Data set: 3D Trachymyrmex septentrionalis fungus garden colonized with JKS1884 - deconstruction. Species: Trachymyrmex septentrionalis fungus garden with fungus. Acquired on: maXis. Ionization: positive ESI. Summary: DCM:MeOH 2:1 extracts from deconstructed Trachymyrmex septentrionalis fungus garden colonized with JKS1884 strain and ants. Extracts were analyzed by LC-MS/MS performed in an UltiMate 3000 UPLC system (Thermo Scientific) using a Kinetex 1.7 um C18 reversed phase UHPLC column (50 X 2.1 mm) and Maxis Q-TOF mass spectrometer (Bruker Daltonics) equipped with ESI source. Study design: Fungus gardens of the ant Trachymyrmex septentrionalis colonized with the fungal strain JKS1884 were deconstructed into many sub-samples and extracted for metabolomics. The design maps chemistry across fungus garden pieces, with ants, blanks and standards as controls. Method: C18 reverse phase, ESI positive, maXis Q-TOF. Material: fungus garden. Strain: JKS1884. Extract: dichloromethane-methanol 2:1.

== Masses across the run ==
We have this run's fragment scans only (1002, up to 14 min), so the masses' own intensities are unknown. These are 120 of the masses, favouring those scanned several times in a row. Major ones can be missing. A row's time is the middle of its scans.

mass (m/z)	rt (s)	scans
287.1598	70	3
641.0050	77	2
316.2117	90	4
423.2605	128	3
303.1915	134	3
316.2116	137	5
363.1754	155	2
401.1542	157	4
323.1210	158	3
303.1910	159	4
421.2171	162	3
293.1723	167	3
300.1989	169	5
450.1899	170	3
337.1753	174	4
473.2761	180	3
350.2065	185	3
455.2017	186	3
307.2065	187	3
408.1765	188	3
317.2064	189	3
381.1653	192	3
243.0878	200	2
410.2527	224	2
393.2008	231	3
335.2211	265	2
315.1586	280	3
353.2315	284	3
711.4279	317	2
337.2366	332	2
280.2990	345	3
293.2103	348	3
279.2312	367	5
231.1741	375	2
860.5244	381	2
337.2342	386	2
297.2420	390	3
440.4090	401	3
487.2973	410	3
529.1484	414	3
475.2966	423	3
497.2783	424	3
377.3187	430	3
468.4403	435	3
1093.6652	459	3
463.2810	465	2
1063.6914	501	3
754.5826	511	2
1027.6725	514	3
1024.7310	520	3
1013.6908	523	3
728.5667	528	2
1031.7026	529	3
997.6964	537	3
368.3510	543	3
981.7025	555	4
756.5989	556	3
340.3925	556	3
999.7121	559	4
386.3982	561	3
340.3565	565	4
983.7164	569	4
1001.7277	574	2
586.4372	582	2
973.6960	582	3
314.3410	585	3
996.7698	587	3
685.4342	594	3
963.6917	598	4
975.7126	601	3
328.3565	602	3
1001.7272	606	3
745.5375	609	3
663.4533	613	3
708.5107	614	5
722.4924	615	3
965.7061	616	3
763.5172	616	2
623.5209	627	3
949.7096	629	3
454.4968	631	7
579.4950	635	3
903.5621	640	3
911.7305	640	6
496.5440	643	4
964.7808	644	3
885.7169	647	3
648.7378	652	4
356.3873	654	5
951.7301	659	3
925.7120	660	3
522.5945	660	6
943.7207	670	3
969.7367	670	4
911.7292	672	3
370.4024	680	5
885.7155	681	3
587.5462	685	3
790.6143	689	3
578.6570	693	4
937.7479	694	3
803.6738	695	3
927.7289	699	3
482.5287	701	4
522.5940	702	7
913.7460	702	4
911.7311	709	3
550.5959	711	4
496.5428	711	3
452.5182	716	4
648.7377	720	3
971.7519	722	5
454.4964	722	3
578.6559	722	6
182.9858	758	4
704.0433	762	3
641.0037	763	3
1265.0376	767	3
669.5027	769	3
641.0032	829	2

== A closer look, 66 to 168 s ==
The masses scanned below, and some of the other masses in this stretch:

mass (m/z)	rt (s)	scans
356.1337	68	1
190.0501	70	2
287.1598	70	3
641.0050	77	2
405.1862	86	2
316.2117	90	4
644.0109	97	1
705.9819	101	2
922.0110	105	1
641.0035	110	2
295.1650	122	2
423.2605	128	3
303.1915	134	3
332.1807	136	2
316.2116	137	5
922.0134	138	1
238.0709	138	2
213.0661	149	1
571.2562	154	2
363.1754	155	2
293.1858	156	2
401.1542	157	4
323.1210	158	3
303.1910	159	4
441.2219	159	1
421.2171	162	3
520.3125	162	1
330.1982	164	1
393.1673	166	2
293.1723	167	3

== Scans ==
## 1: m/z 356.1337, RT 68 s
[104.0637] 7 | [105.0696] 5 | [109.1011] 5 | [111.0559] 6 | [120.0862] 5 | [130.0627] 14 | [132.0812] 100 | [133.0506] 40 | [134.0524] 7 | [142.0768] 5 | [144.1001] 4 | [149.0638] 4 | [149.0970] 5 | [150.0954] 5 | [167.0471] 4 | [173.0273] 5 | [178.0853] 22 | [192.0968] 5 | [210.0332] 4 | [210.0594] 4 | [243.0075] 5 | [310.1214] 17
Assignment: Low-mass fragments fit 132.0812 C9H10N+, 111.0559 C5H7N2O+.

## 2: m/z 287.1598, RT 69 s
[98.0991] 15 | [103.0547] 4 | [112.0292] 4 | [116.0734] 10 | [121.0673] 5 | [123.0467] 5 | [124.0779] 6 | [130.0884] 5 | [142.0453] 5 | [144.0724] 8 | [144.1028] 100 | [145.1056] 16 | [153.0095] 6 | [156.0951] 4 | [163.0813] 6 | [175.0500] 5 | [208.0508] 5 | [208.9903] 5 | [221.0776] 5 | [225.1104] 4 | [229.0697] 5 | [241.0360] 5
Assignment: Tentative composition C13H23N2O5+. Confidence 0.59. Class: Carboxylic acids and derivatives.
Fragment ions: 144.1028: C7H14NO2+; 103.0547: C8H7+

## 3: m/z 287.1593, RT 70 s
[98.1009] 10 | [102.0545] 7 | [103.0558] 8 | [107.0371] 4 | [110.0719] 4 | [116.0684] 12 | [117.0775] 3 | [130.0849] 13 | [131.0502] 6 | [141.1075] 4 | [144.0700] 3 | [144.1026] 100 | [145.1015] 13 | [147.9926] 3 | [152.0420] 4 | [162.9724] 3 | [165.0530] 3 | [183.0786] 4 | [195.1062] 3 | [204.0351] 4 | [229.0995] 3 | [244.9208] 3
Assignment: Tentative composition C13H23N2O5+. Confidence 0.66. Class: Carboxylic acids and derivatives.
Fragment ions: 145.1015: C11H13+; 144.1026: C7H14NO2+; 131.0502: C9H7O+; 102.0545: C4H8NO2+

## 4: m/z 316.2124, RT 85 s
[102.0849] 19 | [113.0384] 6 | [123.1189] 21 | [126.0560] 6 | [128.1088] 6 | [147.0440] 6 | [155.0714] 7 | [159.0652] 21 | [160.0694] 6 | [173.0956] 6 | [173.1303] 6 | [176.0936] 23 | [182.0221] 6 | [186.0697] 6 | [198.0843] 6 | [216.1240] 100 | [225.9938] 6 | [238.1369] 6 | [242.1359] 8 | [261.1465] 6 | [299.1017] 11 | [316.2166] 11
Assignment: Tentative composition C16H30NO5+. Confidence 0.66.
Chance of each structure for C16H29NO5 [M+H]+: COC(=O)CCC(=O)OCCN1C(C)(C)CC(O)CC1(C)C: 0.38; C=C(CC(=O)OC)OOCCN1C(C)(C)CC(O)CC1(C)C: 0.07; something else: 0.55
Fragment ions: 316.2166: C16H30NO5+ precursor; 216.1240: C10H18NO4+; 159.0652: C7H11O4+; 155.0714: C8H11O3+; 147.0440: C9H7O2+; 126.0560: C6H8NO2+; 113.0384: C9H5+

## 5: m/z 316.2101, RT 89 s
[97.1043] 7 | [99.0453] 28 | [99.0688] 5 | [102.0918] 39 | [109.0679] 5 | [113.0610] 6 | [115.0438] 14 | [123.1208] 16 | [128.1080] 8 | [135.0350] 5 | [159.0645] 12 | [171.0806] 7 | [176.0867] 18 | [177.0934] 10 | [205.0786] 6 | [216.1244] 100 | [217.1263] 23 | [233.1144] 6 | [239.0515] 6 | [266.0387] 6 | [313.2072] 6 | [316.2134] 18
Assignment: Tentative composition C16H30NO5+. Confidence 0.59.
Chance of each structure for C16H29NO5 [M+H]+: COC(=O)CCC(=O)OCCN1C(C)(C)CC(O)CC1(C)C: 0.38; C=C(CC(=O)OC)OOCCN1C(C)(C)CC(O)CC1(C)C: 0.08; something else: 0.54
Fragment ions: 316.2134: C16H30NO5+ precursor; 216.1244: C10H18NO4+; 171.0806: C12H11O+; 128.1080: C7H14NO+; 113.0610: C6H9O2+; 102.0918: C5H12NO+; 99.0453: C5H7O2+

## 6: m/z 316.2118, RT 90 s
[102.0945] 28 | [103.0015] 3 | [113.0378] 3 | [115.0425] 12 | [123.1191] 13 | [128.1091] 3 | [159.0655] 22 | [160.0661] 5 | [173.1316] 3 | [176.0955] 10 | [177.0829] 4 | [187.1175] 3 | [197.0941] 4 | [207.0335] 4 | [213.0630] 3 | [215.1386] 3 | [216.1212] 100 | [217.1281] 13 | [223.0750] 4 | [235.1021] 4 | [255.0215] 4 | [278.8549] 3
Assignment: Composition C16H30NO5+; not identified further. This scan alone may not settle the call.

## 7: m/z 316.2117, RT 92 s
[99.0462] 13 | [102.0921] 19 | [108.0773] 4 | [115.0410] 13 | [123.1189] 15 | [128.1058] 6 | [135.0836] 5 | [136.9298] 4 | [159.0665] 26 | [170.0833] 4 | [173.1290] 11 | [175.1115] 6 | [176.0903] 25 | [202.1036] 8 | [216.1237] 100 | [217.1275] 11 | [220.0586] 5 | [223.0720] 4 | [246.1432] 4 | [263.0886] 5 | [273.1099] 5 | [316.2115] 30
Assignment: Tentative composition C16H30NO5+. This scan alone may not settle the call. Confidence 0.81.
Chance of each structure for C16H29NO5 [M+H]+: COC(=O)CCC(=O)OCCN1C(C)(C)CC(O)CC1(C)C: 0.14; C=C(CC(=O)OC)OOCCN1C(C)(C)CC(O)CC1(C)C: 0.06; something else: 0.80
Fragment ions: 316.2115: C16H30NO5+ precursor; 216.1237: C10H18NO4+; 159.0665: C7H11O4+; 102.0921: C5H12NO+

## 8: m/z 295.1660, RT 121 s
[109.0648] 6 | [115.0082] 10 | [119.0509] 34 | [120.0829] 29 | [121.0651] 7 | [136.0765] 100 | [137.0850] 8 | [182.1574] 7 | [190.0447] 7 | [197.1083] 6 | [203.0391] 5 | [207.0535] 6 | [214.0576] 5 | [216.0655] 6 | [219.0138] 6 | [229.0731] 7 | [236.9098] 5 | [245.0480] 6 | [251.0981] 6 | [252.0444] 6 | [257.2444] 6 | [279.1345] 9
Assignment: Likely formula C15H22N2O4 ([M+H]+, ion C15H23N2O4+). Confidence 0.79. Class: Carboxylic acids and derivatives.
Fragment ions: 279.1345: C14H19N2O4+; 197.1083: C13H13N2+; 136.0765: C8H10NO+; 121.0651: C8H9O+; 109.0648: C7H9O+

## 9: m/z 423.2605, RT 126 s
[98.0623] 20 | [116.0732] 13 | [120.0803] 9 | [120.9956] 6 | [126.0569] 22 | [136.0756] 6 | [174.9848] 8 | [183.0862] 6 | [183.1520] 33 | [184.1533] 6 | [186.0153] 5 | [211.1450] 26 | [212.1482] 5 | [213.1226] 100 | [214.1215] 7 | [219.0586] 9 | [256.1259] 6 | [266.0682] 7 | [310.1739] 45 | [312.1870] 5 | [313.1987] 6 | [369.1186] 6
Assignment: Composition C21H35N4O5+; not identified further. This scan alone may not settle the call.

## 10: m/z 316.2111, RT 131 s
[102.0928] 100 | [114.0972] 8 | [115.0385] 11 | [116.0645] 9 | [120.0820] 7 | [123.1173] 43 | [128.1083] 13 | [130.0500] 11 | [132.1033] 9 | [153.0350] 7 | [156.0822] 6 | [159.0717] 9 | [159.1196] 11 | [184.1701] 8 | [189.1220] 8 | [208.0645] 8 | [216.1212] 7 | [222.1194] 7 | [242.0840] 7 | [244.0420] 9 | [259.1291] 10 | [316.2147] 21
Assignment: Tentative composition C16H30NO5+. This scan alone may not settle the call.

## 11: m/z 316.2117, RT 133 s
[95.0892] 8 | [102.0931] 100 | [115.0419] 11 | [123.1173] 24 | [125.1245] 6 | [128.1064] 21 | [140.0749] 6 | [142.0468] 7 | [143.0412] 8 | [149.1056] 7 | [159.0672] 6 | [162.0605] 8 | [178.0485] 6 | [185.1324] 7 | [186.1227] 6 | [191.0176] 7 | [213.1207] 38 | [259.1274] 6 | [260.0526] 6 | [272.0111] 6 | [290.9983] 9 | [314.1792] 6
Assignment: Composition C16H30NO5+; not identified further. This scan alone may not settle the call. Some main peaks are unassigned, so the spectrum may be mixed.

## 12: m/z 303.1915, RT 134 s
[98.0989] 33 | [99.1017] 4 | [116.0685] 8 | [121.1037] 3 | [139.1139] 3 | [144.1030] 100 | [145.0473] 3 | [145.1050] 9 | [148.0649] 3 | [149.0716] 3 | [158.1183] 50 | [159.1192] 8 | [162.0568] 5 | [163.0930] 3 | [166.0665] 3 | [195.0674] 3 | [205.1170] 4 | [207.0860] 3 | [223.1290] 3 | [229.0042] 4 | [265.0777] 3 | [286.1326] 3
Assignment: Tentative composition C14H27N2O5+. This scan alone may not settle the call. Confidence 0.71.
Fragment ions: 158.1183: C8H16NO2+; 144.1030: C7H14NO2+

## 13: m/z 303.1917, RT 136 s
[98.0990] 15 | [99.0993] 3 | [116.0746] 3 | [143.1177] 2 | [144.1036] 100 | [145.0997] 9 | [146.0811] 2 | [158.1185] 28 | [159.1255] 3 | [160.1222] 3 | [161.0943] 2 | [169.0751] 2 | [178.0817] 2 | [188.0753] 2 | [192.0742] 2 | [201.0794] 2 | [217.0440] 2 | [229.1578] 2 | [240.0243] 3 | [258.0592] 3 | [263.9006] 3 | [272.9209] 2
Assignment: Composition C14H27N2O5+; not identified further. This scan alone may not settle the call. Some main peaks are unassigned, so the spectrum may be mixed.

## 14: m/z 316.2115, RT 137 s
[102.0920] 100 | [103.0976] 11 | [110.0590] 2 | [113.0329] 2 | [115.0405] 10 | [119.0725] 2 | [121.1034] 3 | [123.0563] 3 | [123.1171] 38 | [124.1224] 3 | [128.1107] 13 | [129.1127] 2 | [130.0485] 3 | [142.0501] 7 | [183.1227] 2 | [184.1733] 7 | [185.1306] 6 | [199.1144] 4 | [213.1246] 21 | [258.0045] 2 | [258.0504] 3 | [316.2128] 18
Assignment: Likely formula C16H29NO5 ([M+H]+, ion C16H30NO5+). This scan alone may not settle the call. Confidence 0.85.
Chance of each structure for C16H29NO5 [M+H]+: COC(=O)CCC(=O)OCCN1C(C)(C)CC(O)CC1(C)C: 0.09; CC1(C)CC(OC(=O)CCCC(=O)O)CC(C)(C)N1CCO (in silico): 0.03; something else: 0.88
Fragment ions: 316.2128: C16H30NO5+ precursor; 142.0501: C6H8NO3+; 123.1171: C9H15+; 102.0920: C5H12NO+

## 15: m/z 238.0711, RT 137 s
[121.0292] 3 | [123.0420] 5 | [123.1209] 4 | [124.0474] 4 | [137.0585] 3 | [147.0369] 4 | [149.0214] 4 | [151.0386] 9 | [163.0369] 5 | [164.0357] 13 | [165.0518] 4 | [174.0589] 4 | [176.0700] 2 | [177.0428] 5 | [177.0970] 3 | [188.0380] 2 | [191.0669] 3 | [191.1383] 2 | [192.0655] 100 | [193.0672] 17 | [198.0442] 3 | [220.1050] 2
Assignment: Tentative composition C11H12NO5+. This scan alone may not settle the call. Confidence 0.82.
Fragment ions: 192.0655: C10H10NO3+; 164.0357: C8H6NO3+; 151.0386: C8H7O3+

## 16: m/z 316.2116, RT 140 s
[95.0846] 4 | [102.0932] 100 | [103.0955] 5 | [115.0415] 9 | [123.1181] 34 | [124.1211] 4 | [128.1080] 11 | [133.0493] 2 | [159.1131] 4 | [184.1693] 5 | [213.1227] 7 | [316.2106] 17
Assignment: Tentative composition C16H30NO5+. This scan alone may not settle the call. Some main peaks are unassigned, so the spectrum may be mixed.

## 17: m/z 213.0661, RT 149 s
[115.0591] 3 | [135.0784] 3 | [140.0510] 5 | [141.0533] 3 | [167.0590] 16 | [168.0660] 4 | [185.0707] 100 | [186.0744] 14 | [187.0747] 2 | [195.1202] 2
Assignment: Tentative composition C12H9N2O2+. The call may need more than this one scan. Confidence 0.80.
Chance of each structure for C12H8N2O2 [M+H]+: 9H-pyrido[3,4-b]indole-3-carboxylic acid, O=C(O)c1cc2c(cn1)[nH]c1ccccc12: 0.17; 1,6-Phenazinediol, O=c1cccc2[nH]c3c(O)cccc3nc1-2: 0.03; something else: 0.80
Fragment ions: 185.0707: C11H9N2O+

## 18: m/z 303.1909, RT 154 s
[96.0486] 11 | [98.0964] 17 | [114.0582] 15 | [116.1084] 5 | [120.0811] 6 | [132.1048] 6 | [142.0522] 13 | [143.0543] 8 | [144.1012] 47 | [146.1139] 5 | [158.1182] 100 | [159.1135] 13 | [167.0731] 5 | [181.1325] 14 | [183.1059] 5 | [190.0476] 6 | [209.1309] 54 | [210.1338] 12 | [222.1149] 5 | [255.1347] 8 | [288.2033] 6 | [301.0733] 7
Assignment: Likely formula C14H26N2O5 ([M+H]+, ion C14H27N2O5+).

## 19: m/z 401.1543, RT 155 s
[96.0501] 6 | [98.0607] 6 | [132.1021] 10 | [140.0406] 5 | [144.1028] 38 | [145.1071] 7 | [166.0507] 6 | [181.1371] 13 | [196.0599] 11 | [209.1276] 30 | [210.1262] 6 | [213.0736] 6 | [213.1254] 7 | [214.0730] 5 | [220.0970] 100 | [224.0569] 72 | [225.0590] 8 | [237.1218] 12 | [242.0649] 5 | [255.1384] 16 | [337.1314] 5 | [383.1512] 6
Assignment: Tentative composition C17H25N2O9+. Confidence 0.51.
Fragment ions: 224.0569: C10H10NO5+; 220.0970: C12H14NO3+; 213.1254: C10H17N2O3+; 213.0736: C5H13N2O7+; 166.0507: C8H8NO3+; 144.1028: C7H14NO2+; 132.1021: C6H14NO2+; 98.0607: C5H8NO+

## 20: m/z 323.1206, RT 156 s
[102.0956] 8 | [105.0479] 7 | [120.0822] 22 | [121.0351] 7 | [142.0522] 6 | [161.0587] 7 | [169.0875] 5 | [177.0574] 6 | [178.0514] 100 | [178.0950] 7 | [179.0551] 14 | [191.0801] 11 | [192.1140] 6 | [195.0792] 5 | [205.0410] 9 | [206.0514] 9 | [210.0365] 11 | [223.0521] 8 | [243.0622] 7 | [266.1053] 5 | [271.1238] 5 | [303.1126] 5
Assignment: Losses from the precursor: C5H8O4 to 191.0801.

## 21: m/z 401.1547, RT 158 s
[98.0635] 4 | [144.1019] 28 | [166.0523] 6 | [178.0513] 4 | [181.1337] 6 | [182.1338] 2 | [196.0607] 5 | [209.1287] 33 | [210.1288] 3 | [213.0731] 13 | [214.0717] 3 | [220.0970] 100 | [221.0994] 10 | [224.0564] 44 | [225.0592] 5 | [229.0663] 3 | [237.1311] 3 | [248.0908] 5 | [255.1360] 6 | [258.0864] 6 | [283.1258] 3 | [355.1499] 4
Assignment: Tentative composition C17H25N2O9+. Confidence 0.51.
Fragment ions: 355.1499: C16H23N2O7+; 255.1360: C12H19N2O4+; 224.0564: C10H10NO5+; 220.0970: C12H14NO3+; 213.0731: C5H13N2O7+; 209.1287: C11H17N2O2+; 196.0607: C9H10NO4+; 181.1337: C10H17N2O+; 144.1019: C7H14NO2+

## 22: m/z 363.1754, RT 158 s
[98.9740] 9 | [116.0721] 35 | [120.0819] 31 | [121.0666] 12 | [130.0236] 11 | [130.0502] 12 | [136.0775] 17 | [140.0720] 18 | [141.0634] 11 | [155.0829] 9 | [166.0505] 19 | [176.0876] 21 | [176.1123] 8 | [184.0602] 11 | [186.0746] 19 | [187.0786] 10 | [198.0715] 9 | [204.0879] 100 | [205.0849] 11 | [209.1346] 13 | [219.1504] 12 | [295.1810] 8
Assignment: Tentative composition C15H27N2O8+. This scan alone may not settle the call. Confidence 0.74.
Fragment ions: 219.1504: C13H19N2O+; 204.0879: C8H14NO5+; 184.0602: C8H10NO4+; 166.0505: C8H8NO3+; 155.0829: C7H11N2O2+; 140.0720: C7H10NO2+; 130.0502: C5H8NO3+; 120.0819: C8H10N+

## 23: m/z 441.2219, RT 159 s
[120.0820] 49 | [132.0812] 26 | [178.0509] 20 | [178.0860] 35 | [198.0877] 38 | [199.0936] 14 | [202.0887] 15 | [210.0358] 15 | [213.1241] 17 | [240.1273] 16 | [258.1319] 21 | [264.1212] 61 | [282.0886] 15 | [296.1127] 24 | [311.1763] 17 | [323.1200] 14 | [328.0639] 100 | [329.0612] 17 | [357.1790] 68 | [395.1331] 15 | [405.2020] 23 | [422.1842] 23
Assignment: Losses from the precursor: 2 H2O to 405.2020. Low-mass fragments fit 132.0812 C9H10N+, 120.0820 C8H10N+. Often a marker: 120.0820 (phenylalanine immonium); isomers are possible.

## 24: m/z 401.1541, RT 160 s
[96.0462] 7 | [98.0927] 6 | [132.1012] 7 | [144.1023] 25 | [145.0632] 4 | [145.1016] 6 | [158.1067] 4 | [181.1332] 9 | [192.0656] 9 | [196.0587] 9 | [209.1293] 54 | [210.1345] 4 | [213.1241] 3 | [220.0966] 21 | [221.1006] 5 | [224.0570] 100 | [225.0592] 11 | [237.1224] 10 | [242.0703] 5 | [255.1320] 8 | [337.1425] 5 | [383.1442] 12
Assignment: Losses from the precursor: H2O to 383.1442. Low-mass fragments fit 145.1016 C11H13+.

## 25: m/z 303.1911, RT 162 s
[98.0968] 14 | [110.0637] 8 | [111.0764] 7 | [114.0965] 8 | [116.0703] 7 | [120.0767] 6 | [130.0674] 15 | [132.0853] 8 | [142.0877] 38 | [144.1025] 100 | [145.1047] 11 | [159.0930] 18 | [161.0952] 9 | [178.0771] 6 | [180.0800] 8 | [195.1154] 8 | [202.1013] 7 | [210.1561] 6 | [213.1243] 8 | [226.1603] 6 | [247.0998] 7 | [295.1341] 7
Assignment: Tentative composition C14H27N2O5+. Confidence 0.83.
Fragment ions: 213.1243: C10H17N2O3+; 159.0930: C10H11N2+; 144.1025: C7H14NO2+; 142.0877: C7H12NO2+; 116.0703: C5H10NO2+; 98.0968: C6H12N+

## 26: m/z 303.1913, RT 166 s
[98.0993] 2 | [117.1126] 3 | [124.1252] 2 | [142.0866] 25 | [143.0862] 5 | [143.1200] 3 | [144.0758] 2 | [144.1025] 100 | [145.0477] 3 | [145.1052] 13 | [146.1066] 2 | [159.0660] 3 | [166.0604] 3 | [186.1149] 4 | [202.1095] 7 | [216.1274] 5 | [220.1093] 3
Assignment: Likely formula C14H26N2O5 ([M+H]+, ion C14H27N2O5+). This scan alone may not settle the call. Confidence 0.71.
Fragment ions: 144.1025: C7H14NO2+; 143.0862: C11H11+; 142.0866: C7H12NO2+

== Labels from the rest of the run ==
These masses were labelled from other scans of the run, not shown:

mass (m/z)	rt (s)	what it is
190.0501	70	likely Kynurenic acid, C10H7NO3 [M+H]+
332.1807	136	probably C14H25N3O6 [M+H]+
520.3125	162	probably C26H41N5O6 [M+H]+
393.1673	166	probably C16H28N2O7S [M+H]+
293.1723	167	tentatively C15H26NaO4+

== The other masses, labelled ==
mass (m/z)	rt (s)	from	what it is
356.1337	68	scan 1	unassigned
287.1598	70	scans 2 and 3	tentatively C13H23N2O5+
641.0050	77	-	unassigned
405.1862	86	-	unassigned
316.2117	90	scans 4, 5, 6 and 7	tentatively C16H30NO5+
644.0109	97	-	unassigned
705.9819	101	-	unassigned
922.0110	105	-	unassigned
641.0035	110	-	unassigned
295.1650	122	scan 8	probably C15H22N2O4 [M+H]+
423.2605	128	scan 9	probably C21H35N4O5+
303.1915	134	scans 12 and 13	tentatively C14H27N2O5+
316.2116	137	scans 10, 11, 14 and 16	probably C16H29NO5 [M+H]+
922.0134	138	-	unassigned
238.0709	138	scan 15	tentatively C11H12NO5+
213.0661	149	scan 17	tentatively C12H9N2O2+
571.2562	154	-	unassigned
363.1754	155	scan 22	tentatively C15H27N2O8+
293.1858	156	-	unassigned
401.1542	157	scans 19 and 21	tentatively C17H25N2O9+
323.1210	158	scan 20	unassigned
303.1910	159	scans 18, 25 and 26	probably C14H26N2O5 [M+H]+
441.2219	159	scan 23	unassigned
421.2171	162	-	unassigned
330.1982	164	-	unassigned